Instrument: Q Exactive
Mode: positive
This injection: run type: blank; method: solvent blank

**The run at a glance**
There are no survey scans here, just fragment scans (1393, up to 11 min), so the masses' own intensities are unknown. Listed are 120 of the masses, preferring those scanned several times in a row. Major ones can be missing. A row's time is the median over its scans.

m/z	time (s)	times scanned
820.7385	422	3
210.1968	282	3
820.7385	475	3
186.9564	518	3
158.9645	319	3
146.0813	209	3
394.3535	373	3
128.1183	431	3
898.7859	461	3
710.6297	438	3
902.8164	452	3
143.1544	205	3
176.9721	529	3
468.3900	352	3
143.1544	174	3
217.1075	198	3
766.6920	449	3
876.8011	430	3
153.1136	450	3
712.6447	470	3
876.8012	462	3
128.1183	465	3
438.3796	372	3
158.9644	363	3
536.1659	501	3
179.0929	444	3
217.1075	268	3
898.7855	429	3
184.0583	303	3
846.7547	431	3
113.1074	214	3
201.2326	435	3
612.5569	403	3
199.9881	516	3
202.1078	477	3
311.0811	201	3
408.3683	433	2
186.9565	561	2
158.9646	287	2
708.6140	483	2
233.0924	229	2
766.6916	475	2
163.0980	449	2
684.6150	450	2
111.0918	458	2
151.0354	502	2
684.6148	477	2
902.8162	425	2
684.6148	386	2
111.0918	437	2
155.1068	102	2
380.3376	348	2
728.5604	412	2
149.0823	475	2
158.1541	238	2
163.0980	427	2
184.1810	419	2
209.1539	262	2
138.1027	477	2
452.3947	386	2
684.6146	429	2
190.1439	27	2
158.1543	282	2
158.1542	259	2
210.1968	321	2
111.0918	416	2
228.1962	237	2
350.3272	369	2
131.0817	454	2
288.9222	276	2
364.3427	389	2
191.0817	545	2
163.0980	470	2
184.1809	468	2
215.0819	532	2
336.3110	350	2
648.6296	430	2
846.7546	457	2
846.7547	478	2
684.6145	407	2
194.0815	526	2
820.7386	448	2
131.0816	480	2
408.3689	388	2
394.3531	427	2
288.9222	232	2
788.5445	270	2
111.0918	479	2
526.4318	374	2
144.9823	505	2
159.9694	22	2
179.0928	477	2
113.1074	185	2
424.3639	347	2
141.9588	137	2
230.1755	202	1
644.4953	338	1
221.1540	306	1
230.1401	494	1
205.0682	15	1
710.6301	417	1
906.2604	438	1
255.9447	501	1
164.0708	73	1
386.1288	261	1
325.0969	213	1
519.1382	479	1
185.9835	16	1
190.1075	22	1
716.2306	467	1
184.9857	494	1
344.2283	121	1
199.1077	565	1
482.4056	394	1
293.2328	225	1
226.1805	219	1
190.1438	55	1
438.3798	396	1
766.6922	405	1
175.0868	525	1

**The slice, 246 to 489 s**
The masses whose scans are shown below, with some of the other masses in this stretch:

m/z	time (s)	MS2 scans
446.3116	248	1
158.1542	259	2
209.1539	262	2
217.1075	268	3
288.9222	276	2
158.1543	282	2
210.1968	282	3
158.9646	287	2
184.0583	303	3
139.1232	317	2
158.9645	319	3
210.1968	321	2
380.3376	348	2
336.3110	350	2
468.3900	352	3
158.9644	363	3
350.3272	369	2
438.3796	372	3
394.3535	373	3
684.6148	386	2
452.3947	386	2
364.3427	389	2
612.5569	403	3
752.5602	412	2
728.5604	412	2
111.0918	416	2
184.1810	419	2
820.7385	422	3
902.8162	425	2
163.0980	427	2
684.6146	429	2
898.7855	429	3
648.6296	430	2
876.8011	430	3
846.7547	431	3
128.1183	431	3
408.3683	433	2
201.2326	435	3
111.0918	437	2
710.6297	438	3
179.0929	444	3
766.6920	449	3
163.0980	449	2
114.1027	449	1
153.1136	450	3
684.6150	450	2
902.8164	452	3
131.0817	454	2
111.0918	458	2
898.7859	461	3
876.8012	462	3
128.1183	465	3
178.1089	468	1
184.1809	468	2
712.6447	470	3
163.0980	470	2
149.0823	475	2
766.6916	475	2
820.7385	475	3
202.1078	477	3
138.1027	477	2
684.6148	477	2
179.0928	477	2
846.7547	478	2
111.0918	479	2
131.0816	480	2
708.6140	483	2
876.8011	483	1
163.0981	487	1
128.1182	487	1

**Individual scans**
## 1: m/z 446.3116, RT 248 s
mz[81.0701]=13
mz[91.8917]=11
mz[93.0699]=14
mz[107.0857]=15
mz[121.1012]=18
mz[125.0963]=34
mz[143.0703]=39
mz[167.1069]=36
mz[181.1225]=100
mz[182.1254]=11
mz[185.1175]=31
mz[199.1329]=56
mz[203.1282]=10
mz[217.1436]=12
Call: Ion C23H44NO7+, likely [M+NH4]+ of C23H40O7; structure open.
Annotated peaks:
217.1436 C11H21O4+
203.1282 C10H19O4+
199.1329 C11H19O3+
185.1175 C10H17O3+
181.1225 C11H17O2+
167.1069 C10H15O2+
143.0703 C7H11O3+
125.0963 C8H13O+
121.1012 C9H13+
107.0857 C8H11+
93.0699 C7H9+
81.0701 C6H9+

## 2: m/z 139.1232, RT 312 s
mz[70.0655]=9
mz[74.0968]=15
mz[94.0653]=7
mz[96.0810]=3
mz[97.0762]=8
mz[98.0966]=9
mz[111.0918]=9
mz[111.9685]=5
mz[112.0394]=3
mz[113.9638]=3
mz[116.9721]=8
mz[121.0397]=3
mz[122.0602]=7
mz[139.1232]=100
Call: Ion formula C8H15N2+; adduct and structure open.
Annotated peaks:
139.1232 C8H15N2+ precursor
111.0918 C6H11N2+ (loss of C2H4)
98.0966 C6H12N+ (loss of C2H3N)
97.0762 C5H9N2+ (loss of C3H6)
96.0810 C6H10N+ (loss of C2H5N)
94.0653 C6H8N+ (loss of C2H7N)
74.0968 C4H12N+ (loss of C4H3N)
70.0655 C4H8N+ (loss of C4H7N)

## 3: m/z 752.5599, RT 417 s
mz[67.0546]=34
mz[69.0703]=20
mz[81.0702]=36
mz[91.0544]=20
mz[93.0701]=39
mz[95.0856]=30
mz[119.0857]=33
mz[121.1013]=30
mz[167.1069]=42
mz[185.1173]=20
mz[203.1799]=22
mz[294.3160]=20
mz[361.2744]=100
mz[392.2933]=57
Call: Ion formula C43H79NO7P+; adduct and structure open.
Annotated peaks:
392.2933 C20H43NO4P+
361.2744 C23H37O3+
294.3160 C20H40N+
203.1799 C15H23+
185.1173 C10H17O3+
167.1069 C10H15O2+
121.1013 C9H13+
119.0857 C9H11+
95.0856 C7H11+
93.0701 C7H9+
91.0544 C7H7+
81.0702 C6H9+
69.0703 C5H9+
67.0546 C5H7+

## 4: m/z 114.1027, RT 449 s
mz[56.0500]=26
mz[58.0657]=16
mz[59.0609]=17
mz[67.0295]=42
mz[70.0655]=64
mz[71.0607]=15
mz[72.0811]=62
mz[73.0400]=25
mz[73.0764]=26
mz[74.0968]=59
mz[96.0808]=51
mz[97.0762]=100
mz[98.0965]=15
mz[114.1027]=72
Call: Ion formula C5H12N3+; adduct and structure open.
Annotated peaks:
114.1027 C5H12N3+ precursor
97.0762 C5H9N2+ (loss of NH3)
74.0968 C4H12N+ (loss of CN2)
73.0764 C3H9N2+ (loss of C2H3N)
72.0811 C4H10N+ (loss of CH2N2)
71.0607 C3H7N2+ (loss of C2H5N)
70.0655 C4H8N+ (loss of CH4N2)
59.0609 C2H7N2+ (loss of C3H5N)
58.0657 C3H8N+ (loss of C2H4N2)
56.0500 C3H6N+ (loss of C2H6N2)

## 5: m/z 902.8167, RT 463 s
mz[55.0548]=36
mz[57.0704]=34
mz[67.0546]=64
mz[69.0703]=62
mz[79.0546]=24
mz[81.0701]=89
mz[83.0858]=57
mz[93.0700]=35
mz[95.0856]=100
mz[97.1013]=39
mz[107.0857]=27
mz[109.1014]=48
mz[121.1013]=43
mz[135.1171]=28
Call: [M+NH4]+ of TG 54:3, C57H104O6 (rule-based lipid annotation). Sum composition; the individual chains are not resolved.
Annotated peaks:
135.1171 C10H15+
121.1013 C9H13+
109.1014 C8H13+
107.0857 C8H11+
97.1013 C7H13+
95.0856 C7H11+
93.0700 C7H9+
83.0858 C6H11+
81.0701 C6H9+
79.0546 C6H7+
69.0703 C5H9+
67.0546 C5H7+
57.0704 C4H9+
55.0548 C4H7+

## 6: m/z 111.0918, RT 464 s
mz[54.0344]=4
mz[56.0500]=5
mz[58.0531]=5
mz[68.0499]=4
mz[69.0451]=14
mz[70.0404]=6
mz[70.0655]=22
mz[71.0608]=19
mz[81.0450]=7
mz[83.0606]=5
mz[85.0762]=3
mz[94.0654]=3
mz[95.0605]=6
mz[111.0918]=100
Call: Ion formula C6H11N2+; adduct and structure open.
Annotated peaks:
111.0918 C6H11N2+ precursor
95.0605 C5H7N2+ (loss of CH4)
94.0654 C6H8N+ (loss of NH3)
85.0762 C4H9N2+ (loss of C2H2)
83.0606 C4H7N2+ (loss of C2H4)
81.0450 C4H5N2+ (loss of C2H6)
71.0608 C3H7N2+ (loss of C3H4)
70.0655 C4H8N+ (loss of C2H3N)
69.0451 C3H5N2+ (loss of C3H6)
68.0499 C4H6N+ (loss of C2H5N)
56.0500 C3H6N+ (loss of C3H5N)
54.0344 C3H4N+ (loss of C3H7N)

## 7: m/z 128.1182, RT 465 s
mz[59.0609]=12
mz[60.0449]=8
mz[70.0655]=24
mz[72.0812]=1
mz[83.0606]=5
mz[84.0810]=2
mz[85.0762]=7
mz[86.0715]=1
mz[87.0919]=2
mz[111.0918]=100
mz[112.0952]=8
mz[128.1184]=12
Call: Ion formula C6H14N3+; adduct and structure open.
Annotated peaks:
128.1184 C6H14N3+ precursor
111.0918 C6H11N2+ (loss of NH3)
85.0762 C4H9N2+ (loss of C2H5N)
83.0606 C4H7N2+ (loss of C2H7N)
70.0655 C4H8N+ (loss of C2H6N2)
59.0609 C2H7N2+ (loss of C4H7N)
Ranked candidates for C6H13N3 [M+H]+:
0.10 2-(2-methyl-4,5-dihydroimidazol-1-yl)ethanamine, CC1=NCCN1CCN
0.90 other

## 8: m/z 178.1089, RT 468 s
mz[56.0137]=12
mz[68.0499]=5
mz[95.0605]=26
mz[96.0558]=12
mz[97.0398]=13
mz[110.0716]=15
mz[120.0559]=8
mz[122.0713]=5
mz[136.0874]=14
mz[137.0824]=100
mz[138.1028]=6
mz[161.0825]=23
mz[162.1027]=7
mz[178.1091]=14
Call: Ion formula C8H12N5+; adduct and structure open.
Annotated peaks:
178.1091 C8H12N5+ precursor
161.0825 C8H9N4+ (loss of NH3)
138.1028 C7H12N3+ (loss of CN2)
137.0824 C6H9N4+ (loss of C2H3N)
136.0874 C7H10N3+ (loss of CH2N2)
122.0713 C6H8N3+ (loss of C2H4N2)
120.0559 C6H6N3+ (loss of C2H6N2)
110.0716 C5H8N3+ (loss of C3H4N2)
96.0558 C4H6N3+ (loss of C4H6N2)
95.0605 C5H7N2+ (loss of C3H5N3)
68.0499 C4H6N+ (loss of C4H6N4)

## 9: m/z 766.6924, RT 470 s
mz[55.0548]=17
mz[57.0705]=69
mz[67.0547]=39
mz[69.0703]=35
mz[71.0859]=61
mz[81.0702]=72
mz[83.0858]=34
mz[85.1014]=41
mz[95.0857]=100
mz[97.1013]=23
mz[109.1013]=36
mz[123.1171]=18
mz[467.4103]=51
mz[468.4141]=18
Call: triacylglycerol; TG 44:1; C47H88O6; [M+NH4]+.
Annotated peaks:
467.4103 C29H55O4+
123.1171 C9H15+
109.1013 C8H13+
97.1013 C7H13+
95.0857 C7H11+
85.1014 C6H13+
83.0858 C6H11+
81.0702 C6H9+
71.0859 C5H11+
69.0703 C5H9+
67.0547 C5H7+
57.0705 C4H9+
55.0548 C4H7+

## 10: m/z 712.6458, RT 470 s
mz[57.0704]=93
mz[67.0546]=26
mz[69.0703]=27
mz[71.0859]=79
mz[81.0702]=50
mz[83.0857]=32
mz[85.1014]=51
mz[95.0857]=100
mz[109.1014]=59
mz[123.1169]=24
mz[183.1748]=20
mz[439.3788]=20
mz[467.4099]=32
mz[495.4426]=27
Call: Lipid: TG 40:0 (C43H82O6, [M+NH4]+).
Annotated peaks:
495.4426 C31H59O4+
467.4099 C29H55O4+
439.3788 C27H51O4+
183.1748 C12H23O+
123.1169 C9H15+
109.1014 C8H13+
95.0857 C7H11+
85.1014 C6H13+
83.0857 C6H11+
81.0702 C6H9+
71.0859 C5H11+
69.0703 C5H9+
67.0546 C5H7+
57.0704 C4H9+

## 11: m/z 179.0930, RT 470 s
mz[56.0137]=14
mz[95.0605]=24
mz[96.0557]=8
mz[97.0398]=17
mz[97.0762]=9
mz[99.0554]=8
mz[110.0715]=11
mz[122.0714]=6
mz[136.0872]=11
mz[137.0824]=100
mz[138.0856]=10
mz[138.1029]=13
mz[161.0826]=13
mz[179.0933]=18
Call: Ion formula C8H11N4O+; adduct and structure open.
Annotated peaks:
179.0933 C8H11N4O+ precursor
161.0826 C8H9N4+ (loss of H2O)
137.0824 C6H9N4+ (loss of C2H2O)
136.0872 C7H10N3+ (loss of HNCO)
122.0714 C6H8N3+ (loss of C2H3NO)
110.0715 C5H8N3+ (loss of C3H3NO)
99.0554 C4H7N2O+ (loss of C4H4N2)
97.0762 C5H9N2+ (loss of C3H2N2O)
97.0398 C4H5N2O+ (loss of C4H6N2)
96.0557 C4H6N3+ (loss of C4H5NO)
95.0605 C5H7N2+ (loss of C3H4N2O)
56.0137 C2H2NO+ (loss of C6H9N3)

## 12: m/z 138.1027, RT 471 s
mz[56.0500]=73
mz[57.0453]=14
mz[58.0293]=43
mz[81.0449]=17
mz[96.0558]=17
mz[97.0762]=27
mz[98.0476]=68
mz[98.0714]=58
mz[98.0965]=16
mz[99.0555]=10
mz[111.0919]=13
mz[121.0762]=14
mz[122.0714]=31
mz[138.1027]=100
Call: Ion formula C7H12N3+; adduct and structure open.
Annotated peaks:
138.1027 C7H12N3+ precursor
122.0714 C6H8N3+ (loss of CH4)
121.0762 C7H9N2+ (loss of NH3)
111.0919 C6H11N2+ (loss of HCN)
98.0965 C6H12N+ (loss of CN2)
98.0714 C4H8N3+ (loss of C3H4)
97.0762 C5H9N2+ (loss of C2H3N)
96.0558 C4H6N3+ (loss of C3H6)
81.0449 C4H5N2+ (loss of C3H7N)
57.0453 C2H5N2+ (loss of C5H7N)
56.0500 C3H6N+ (loss of C4H6N2)

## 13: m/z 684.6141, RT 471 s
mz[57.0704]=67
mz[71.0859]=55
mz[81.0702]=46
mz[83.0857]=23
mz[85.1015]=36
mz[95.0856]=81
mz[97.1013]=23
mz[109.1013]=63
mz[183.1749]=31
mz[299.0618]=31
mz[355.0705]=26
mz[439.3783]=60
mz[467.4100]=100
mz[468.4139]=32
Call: Level 3: TG 38:0 | C41H78O6 | [M+NH4]+. Sum composition; the individual chains are not resolved.
Annotated peaks:
467.4100 C29H55O4+
439.3783 C27H51O4+
183.1749 C12H23O+
109.1013 C8H13+
97.1013 C7H13+
95.0856 C7H11+
85.1015 C6H13+
83.0857 C6H11+
81.0702 C6H9+
71.0859 C5H11+
57.0704 C4H9+

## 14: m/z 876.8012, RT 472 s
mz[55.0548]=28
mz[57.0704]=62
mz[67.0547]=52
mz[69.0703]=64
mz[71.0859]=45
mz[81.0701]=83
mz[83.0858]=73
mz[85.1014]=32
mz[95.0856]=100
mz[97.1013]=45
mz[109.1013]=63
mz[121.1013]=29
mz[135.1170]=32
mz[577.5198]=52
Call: [M+NH4]+ of TG 52:2, C55H102O6 (rule-based lipid annotation).
Annotated peaks:
577.5198 C37H69O4+
135.1170 C10H15+
121.1013 C9H13+
109.1013 C8H13+
97.1013 C7H13+
95.0856 C7H11+
85.1014 C6H13+
83.0858 C6H11+
81.0701 C6H9+
71.0859 C5H11+
69.0703 C5H9+
67.0547 C5H7+
57.0704 C4H9+
55.0548 C4H7+

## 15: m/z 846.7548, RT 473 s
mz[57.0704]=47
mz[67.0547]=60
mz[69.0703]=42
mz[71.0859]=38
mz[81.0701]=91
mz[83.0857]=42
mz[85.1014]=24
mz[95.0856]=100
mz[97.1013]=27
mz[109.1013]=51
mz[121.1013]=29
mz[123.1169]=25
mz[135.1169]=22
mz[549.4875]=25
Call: Lipid: TG 50:3 (C53H96O6, [M+NH4]+).
Annotated peaks:
549.4875 C35H65O4+
135.1169 C10H15+
123.1169 C9H15+
121.1013 C9H13+
109.1013 C8H13+
97.1013 C7H13+
95.0856 C7H11+
85.1014 C6H13+
83.0857 C6H11+
81.0701 C6H9+
71.0859 C5H11+
69.0703 C5H9+
67.0547 C5H7+
57.0704 C4H9+

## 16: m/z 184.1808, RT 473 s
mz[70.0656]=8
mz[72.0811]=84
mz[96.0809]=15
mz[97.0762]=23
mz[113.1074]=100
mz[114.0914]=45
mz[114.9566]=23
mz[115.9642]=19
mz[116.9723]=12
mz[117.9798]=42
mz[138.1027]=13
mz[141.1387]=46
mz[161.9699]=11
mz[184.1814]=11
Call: Ion formula C10H22N3+; adduct and structure open.
Annotated peaks:
184.1814 C10H22N3+ precursor
141.1387 C8H17N2+ (loss of C2H5N)
113.1074 C6H13N2+ (loss of C4H9N)
97.0762 C5H9N2+ (loss of C5H13N)
96.0809 C6H10N+ (loss of C4H12N2)
72.0811 C4H10N+ (loss of C6H12N2)
70.0656 C4H8N+ (loss of C6H14N2)

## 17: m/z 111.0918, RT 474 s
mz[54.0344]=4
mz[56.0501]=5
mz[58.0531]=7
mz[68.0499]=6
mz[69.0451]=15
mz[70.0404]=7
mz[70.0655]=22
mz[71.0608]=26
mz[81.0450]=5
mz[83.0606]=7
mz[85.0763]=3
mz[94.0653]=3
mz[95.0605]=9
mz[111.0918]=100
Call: Ion formula C6H11N2+; adduct and structure open.
Annotated peaks:
111.0918 C6H11N2+ precursor
95.0605 C5H7N2+ (loss of CH4)
94.0653 C6H8N+ (loss of NH3)
85.0763 C4H9N2+ (loss of C2H2)
83.0606 C4H7N2+ (loss of C2H4)
81.0450 C4H5N2+ (loss of C2H6)
71.0608 C3H7N2+ (loss of C3H4)
70.0655 C4H8N+ (loss of C2H3N)
69.0451 C3H5N2+ (loss of C3H6)
68.0499 C4H6N+ (loss of C2H5N)
56.0501 C3H6N+ (loss of C3H5N)
54.0344 C3H4N+ (loss of C3H7N)

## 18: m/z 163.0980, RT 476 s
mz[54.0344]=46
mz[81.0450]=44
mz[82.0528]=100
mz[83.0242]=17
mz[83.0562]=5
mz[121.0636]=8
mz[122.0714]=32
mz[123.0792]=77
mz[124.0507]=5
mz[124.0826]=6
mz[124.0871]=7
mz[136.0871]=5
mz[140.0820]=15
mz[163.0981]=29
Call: Ion formula C8H11N4+; adduct and structure open.
Annotated peaks:
163.0981 C8H11N4+ precursor
136.0871 C7H10N3+ (loss of HCN)
124.0871 C6H10N3+ (loss of C2HN)
123.0792 C6H9N3+•
122.0714 C6H8N3+ (loss of C2H3N)
81.0450 C4H5N2+ (loss of C4H6N2)
54.0344 C3H4N+ (loss of C5H7N3)

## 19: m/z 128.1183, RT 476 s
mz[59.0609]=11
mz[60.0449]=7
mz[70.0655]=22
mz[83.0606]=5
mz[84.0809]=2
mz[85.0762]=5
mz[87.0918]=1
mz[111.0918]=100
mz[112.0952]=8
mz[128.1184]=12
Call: Ion formula C6H14N3+; adduct and structure open.
Annotated peaks:
128.1184 C6H14N3+ precursor
111.0918 C6H11N2+ (loss of NH3)
85.0762 C4H9N2+ (loss of C2H5N)
83.0606 C4H7N2+ (loss of C2H7N)
70.0655 C4H8N+ (loss of C2H6N2)
59.0609 C2H7N2+ (loss of C4H7N)
Ranked candidates for C6H13N3 [M+H]+:
0.10 2-(2-methyl-4,5-dihydroimidazol-1-yl)ethanamine, CC1=NCCN1CCN
0.90 other

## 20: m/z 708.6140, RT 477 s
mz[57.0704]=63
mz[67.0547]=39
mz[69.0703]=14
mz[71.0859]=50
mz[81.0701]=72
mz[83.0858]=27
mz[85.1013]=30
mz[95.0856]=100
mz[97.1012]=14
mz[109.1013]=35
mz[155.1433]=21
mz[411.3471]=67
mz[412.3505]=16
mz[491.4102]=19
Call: Lipid: TG 40:2 (C43H78O6, [M+NH4]+).
Annotated peaks:
491.4102 C31H55O4+
411.3471 C25H47O4+
155.1433 C10H19O+
109.1013 C8H13+
97.1012 C7H13+
95.0856 C7H11+
85.1013 C6H13+
83.0858 C6H11+
81.0701 C6H9+
71.0859 C5H11+
69.0703 C5H9+
67.0547 C5H7+
57.0704 C4H9+

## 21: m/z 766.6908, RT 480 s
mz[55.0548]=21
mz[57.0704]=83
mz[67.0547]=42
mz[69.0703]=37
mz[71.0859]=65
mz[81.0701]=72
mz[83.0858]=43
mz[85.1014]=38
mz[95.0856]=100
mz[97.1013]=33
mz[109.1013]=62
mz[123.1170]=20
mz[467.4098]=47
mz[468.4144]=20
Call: Tentative composition C47H92NO6+.
Annotated peaks:
467.4098 C29H55O4+
123.1170 C9H15+
109.1013 C8H13+
97.1013 C7H13+
95.0856 C7H11+
85.1014 C6H13+
83.0858 C6H11+
81.0701 C6H9+
71.0859 C5H11+
69.0703 C5H9+
67.0547 C5H7+
57.0704 C4H9+
55.0548 C4H7+

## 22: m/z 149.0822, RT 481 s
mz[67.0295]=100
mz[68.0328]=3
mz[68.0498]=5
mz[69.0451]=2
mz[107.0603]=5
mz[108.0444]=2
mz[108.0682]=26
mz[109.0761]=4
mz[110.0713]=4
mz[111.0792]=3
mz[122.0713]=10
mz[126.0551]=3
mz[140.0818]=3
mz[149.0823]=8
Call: Ion formula C7H9N4+; adduct and structure open.
Annotated peaks:
149.0823 C7H9N4+ precursor
122.0713 C6H8N3+ (loss of HCN)
108.0682 C6H8N2+•
107.0603 C6H7N2+ (loss of CH2N2)
68.0498 C4H6N+ (loss of C3H3N3)
67.0295 C3H3N2+ (loss of C4H6N2)

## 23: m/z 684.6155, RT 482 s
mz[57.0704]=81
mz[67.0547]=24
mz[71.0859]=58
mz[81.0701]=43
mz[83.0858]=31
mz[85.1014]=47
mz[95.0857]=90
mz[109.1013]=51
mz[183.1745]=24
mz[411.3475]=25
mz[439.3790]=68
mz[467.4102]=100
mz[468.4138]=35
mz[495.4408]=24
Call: Level 3: TG 38:0 | C41H78O6 | [M+NH4]+.
Annotated peaks:
495.4408 C31H59O4+ (loss of C10H23NO2)
467.4102 C29H55O4+
439.3790 C27H51O4+
411.3475 C25H47O4+
183.1745 C12H23O+
109.1013 C8H13+
95.0857 C7H11+
85.1014 C6H13+
83.0858 C6H11+
81.0701 C6H9+
71.0859 C5H11+
67.0547 C5H7+
57.0704 C4H9+

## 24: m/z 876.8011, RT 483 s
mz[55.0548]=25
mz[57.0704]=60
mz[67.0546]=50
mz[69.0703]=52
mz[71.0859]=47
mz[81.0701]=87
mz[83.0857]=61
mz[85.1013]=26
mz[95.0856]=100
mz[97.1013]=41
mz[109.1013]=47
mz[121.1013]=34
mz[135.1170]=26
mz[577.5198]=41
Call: Lipid: TG 52:2 (C55H102O6, [M+NH4]+). Only the total of carbons and double bonds is known.
Annotated peaks:
577.5198 C37H69O4+
135.1170 C10H15+
121.1013 C9H13+
109.1013 C8H13+
97.1013 C7H13+
95.0856 C7H11+
85.1013 C6H13+
83.0857 C6H11+
81.0701 C6H9+
71.0859 C5H11+
69.0703 C5H9+
67.0546 C5H7+
57.0704 C4H9+
55.0548 C4H7+

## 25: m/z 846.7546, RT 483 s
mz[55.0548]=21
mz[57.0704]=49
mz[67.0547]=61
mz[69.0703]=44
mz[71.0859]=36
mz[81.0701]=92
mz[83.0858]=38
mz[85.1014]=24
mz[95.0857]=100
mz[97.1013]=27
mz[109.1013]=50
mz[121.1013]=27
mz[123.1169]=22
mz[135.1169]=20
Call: Ion C53H100NO6+, likely [M+NH4]+ of C53H96O6; structure open.
Annotated peaks:
135.1169 C10H15+
123.1169 C9H15+
121.1013 C9H13+
109.1013 C8H13+
97.1013 C7H13+
95.0857 C7H11+
85.1014 C6H13+
83.0858 C6H11+
81.0701 C6H9+
71.0859 C5H11+
69.0703 C5H9+
67.0547 C5H7+
57.0704 C4H9+
55.0548 C4H7+

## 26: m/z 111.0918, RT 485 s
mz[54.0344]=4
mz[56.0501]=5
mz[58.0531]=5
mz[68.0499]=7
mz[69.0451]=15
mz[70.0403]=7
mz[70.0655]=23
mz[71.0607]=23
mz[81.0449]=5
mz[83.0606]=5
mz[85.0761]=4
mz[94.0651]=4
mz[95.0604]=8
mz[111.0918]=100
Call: Ion formula C6H11N2+; adduct and structure open.
Annotated peaks:
111.0918 C6H11N2+ precursor
95.0604 C5H7N2+ (loss of CH4)
94.0651 C6H8N+ (loss of NH3)
85.0761 C4H9N2+ (loss of C2H2)
83.0606 C4H7N2+ (loss of C2H4)
81.0449 C4H5N2+ (loss of C2H6)
71.0607 C3H7N2+ (loss of C3H4)
70.0655 C4H8N+ (loss of C2H3N)
69.0451 C3H5N2+ (loss of C3H6)
68.0499 C4H6N+ (loss of C2H5N)
56.0501 C3H6N+ (loss of C3H5N)
54.0344 C3H4N+ (loss of C3H7N)

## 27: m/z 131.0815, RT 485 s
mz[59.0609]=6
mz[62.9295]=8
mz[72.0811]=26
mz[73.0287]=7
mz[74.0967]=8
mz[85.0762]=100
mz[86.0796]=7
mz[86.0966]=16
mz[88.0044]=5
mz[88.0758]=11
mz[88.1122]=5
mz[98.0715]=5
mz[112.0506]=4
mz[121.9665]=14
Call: Ion C5H11N2O2+, likely [M+H]+ of C5H10N2O2; structure open.
Annotated peaks:
88.0758 C4H10NO+ (loss of HNCO)
85.0762 C4H9N2+ (loss of CH2O2)
73.0287 C3H5O2+ (loss of C2H6N2)
72.0811 C4H10N+ (loss of CHNO2)
59.0609 C2H7N2+ (loss of C3H4O2)
Ranked candidates for C5H10N2O2 [M+H]+:
0.07 5-methylpyrazolidine-3-carboxylic acid, CC1CC(C(=O)O)NN1
0.06 O=C(O)C1CCCNN1
0.03 2-(1-aminoethylideneamino)propanoic acid, CC(N)=NC(C)C(=O)O
0.84 other

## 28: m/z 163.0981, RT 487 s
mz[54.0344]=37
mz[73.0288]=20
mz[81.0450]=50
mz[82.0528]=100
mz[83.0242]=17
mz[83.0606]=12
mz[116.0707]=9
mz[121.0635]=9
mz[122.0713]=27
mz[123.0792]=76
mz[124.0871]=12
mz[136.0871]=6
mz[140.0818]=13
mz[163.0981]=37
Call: Ion formula C8H11N4+; adduct and structure open.
Annotated peaks:
163.0981 C8H11N4+ precursor
136.0871 C7H10N3+ (loss of HCN)
124.0871 C6H10N3+ (loss of C2HN)
123.0792 C6H9N3+•
122.0713 C6H8N3+ (loss of C2H3N)
83.0606 C4H7N2+ (loss of C4H4N2)
81.0450 C4H5N2+ (loss of C4H6N2)
54.0344 C3H4N+ (loss of C5H7N3)

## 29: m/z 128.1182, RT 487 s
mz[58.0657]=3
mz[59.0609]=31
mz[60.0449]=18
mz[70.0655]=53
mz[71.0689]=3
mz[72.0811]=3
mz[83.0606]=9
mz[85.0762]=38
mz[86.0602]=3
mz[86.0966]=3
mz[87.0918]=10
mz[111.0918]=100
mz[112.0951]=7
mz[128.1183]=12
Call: Ion formula C6H14N3+; adduct and structure open.
Annotated peaks:
128.1183 C6H14N3+ precursor
111.0918 C6H11N2+ (loss of NH3)
87.0918 C4H11N2+ (loss of C2H3N)
85.0762 C4H9N2+ (loss of C2H5N)
83.0606 C4H7N2+ (loss of C2H7N)
70.0655 C4H8N+ (loss of C2H6N2)
59.0609 C2H7N2+ (loss of C4H7N)
Ranked candidates for C6H13N3 [M+H]+:
0.10 2-(2-methyl-4,5-dihydroimidazol-1-yl)ethanamine, CC1=NCCN1CCN
0.90 other

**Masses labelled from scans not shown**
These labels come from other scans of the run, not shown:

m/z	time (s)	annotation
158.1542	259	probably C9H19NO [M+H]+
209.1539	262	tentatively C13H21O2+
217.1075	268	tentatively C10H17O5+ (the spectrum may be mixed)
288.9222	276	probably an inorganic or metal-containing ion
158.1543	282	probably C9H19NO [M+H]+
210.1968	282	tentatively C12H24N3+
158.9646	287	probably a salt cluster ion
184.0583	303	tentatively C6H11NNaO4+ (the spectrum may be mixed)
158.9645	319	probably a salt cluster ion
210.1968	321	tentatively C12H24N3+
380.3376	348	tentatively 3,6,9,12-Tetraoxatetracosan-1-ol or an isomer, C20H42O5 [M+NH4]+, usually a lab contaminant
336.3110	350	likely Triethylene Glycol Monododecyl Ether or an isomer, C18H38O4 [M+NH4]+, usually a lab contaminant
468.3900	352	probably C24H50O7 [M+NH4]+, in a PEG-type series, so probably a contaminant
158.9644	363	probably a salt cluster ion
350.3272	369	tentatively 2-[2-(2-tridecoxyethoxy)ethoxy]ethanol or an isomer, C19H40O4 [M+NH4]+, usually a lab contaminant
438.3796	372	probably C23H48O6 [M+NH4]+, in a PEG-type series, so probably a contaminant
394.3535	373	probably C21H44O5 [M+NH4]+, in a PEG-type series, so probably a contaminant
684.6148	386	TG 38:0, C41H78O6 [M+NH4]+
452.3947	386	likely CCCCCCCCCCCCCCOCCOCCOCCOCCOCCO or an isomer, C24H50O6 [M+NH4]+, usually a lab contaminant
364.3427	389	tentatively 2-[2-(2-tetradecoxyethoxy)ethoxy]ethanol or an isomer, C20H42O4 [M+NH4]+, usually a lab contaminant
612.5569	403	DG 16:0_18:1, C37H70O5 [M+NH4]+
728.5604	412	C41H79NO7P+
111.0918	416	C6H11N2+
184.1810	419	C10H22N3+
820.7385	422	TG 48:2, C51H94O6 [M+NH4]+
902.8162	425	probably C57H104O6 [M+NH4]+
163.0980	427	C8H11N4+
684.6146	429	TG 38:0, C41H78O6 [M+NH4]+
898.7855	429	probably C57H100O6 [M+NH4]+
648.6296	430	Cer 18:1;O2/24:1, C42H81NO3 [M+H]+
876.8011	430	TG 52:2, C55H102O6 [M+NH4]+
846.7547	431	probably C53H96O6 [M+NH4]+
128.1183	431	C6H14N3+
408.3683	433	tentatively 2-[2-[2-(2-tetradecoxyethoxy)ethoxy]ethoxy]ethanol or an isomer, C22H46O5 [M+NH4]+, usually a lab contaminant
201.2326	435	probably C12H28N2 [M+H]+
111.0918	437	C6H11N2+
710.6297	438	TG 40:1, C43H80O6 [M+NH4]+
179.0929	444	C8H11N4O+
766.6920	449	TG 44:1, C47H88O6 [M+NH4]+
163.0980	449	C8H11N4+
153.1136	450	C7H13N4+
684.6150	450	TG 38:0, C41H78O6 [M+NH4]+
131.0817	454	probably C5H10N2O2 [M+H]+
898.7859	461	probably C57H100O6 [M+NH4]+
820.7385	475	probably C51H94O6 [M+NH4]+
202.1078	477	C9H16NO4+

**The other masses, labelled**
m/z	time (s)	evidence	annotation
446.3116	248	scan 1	probably C23H40O7 [M+NH4]+
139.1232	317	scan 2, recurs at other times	C8H15N2+ (perhaps background, or a peak's tail)
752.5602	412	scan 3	C43H79NO7P+
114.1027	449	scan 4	C5H12N3+
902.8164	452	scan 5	TG 54:3, C57H104O6 [M+NH4]+
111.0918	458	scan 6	C6H11N2+
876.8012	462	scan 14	TG 52:2, C55H102O6 [M+NH4]+
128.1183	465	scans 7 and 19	C6H14N3+
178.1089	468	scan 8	C8H12N5+
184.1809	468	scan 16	C10H22N3+
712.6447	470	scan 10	TG 40:0, C43H82O6 [M+NH4]+
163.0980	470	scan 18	C8H11N4+
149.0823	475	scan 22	C7H9N4+
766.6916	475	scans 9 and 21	TG 44:1, C47H88O6 [M+NH4]+
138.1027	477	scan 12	C7H12N3+
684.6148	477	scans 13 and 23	TG 38:0, C41H78O6 [M+NH4]+
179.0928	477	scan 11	C8H11N4O+
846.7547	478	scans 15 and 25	TG 50:3, C53H96O6 [M+NH4]+
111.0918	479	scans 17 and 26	C6H11N2+
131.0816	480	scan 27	probably C5H10N2O2 [M+H]+
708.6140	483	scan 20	TG 40:2, C43H78O6 [M+NH4]+
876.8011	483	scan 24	TG 52:2, C55H102O6 [M+NH4]+
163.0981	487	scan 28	C8H11N4+
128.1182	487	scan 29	C6H14N3+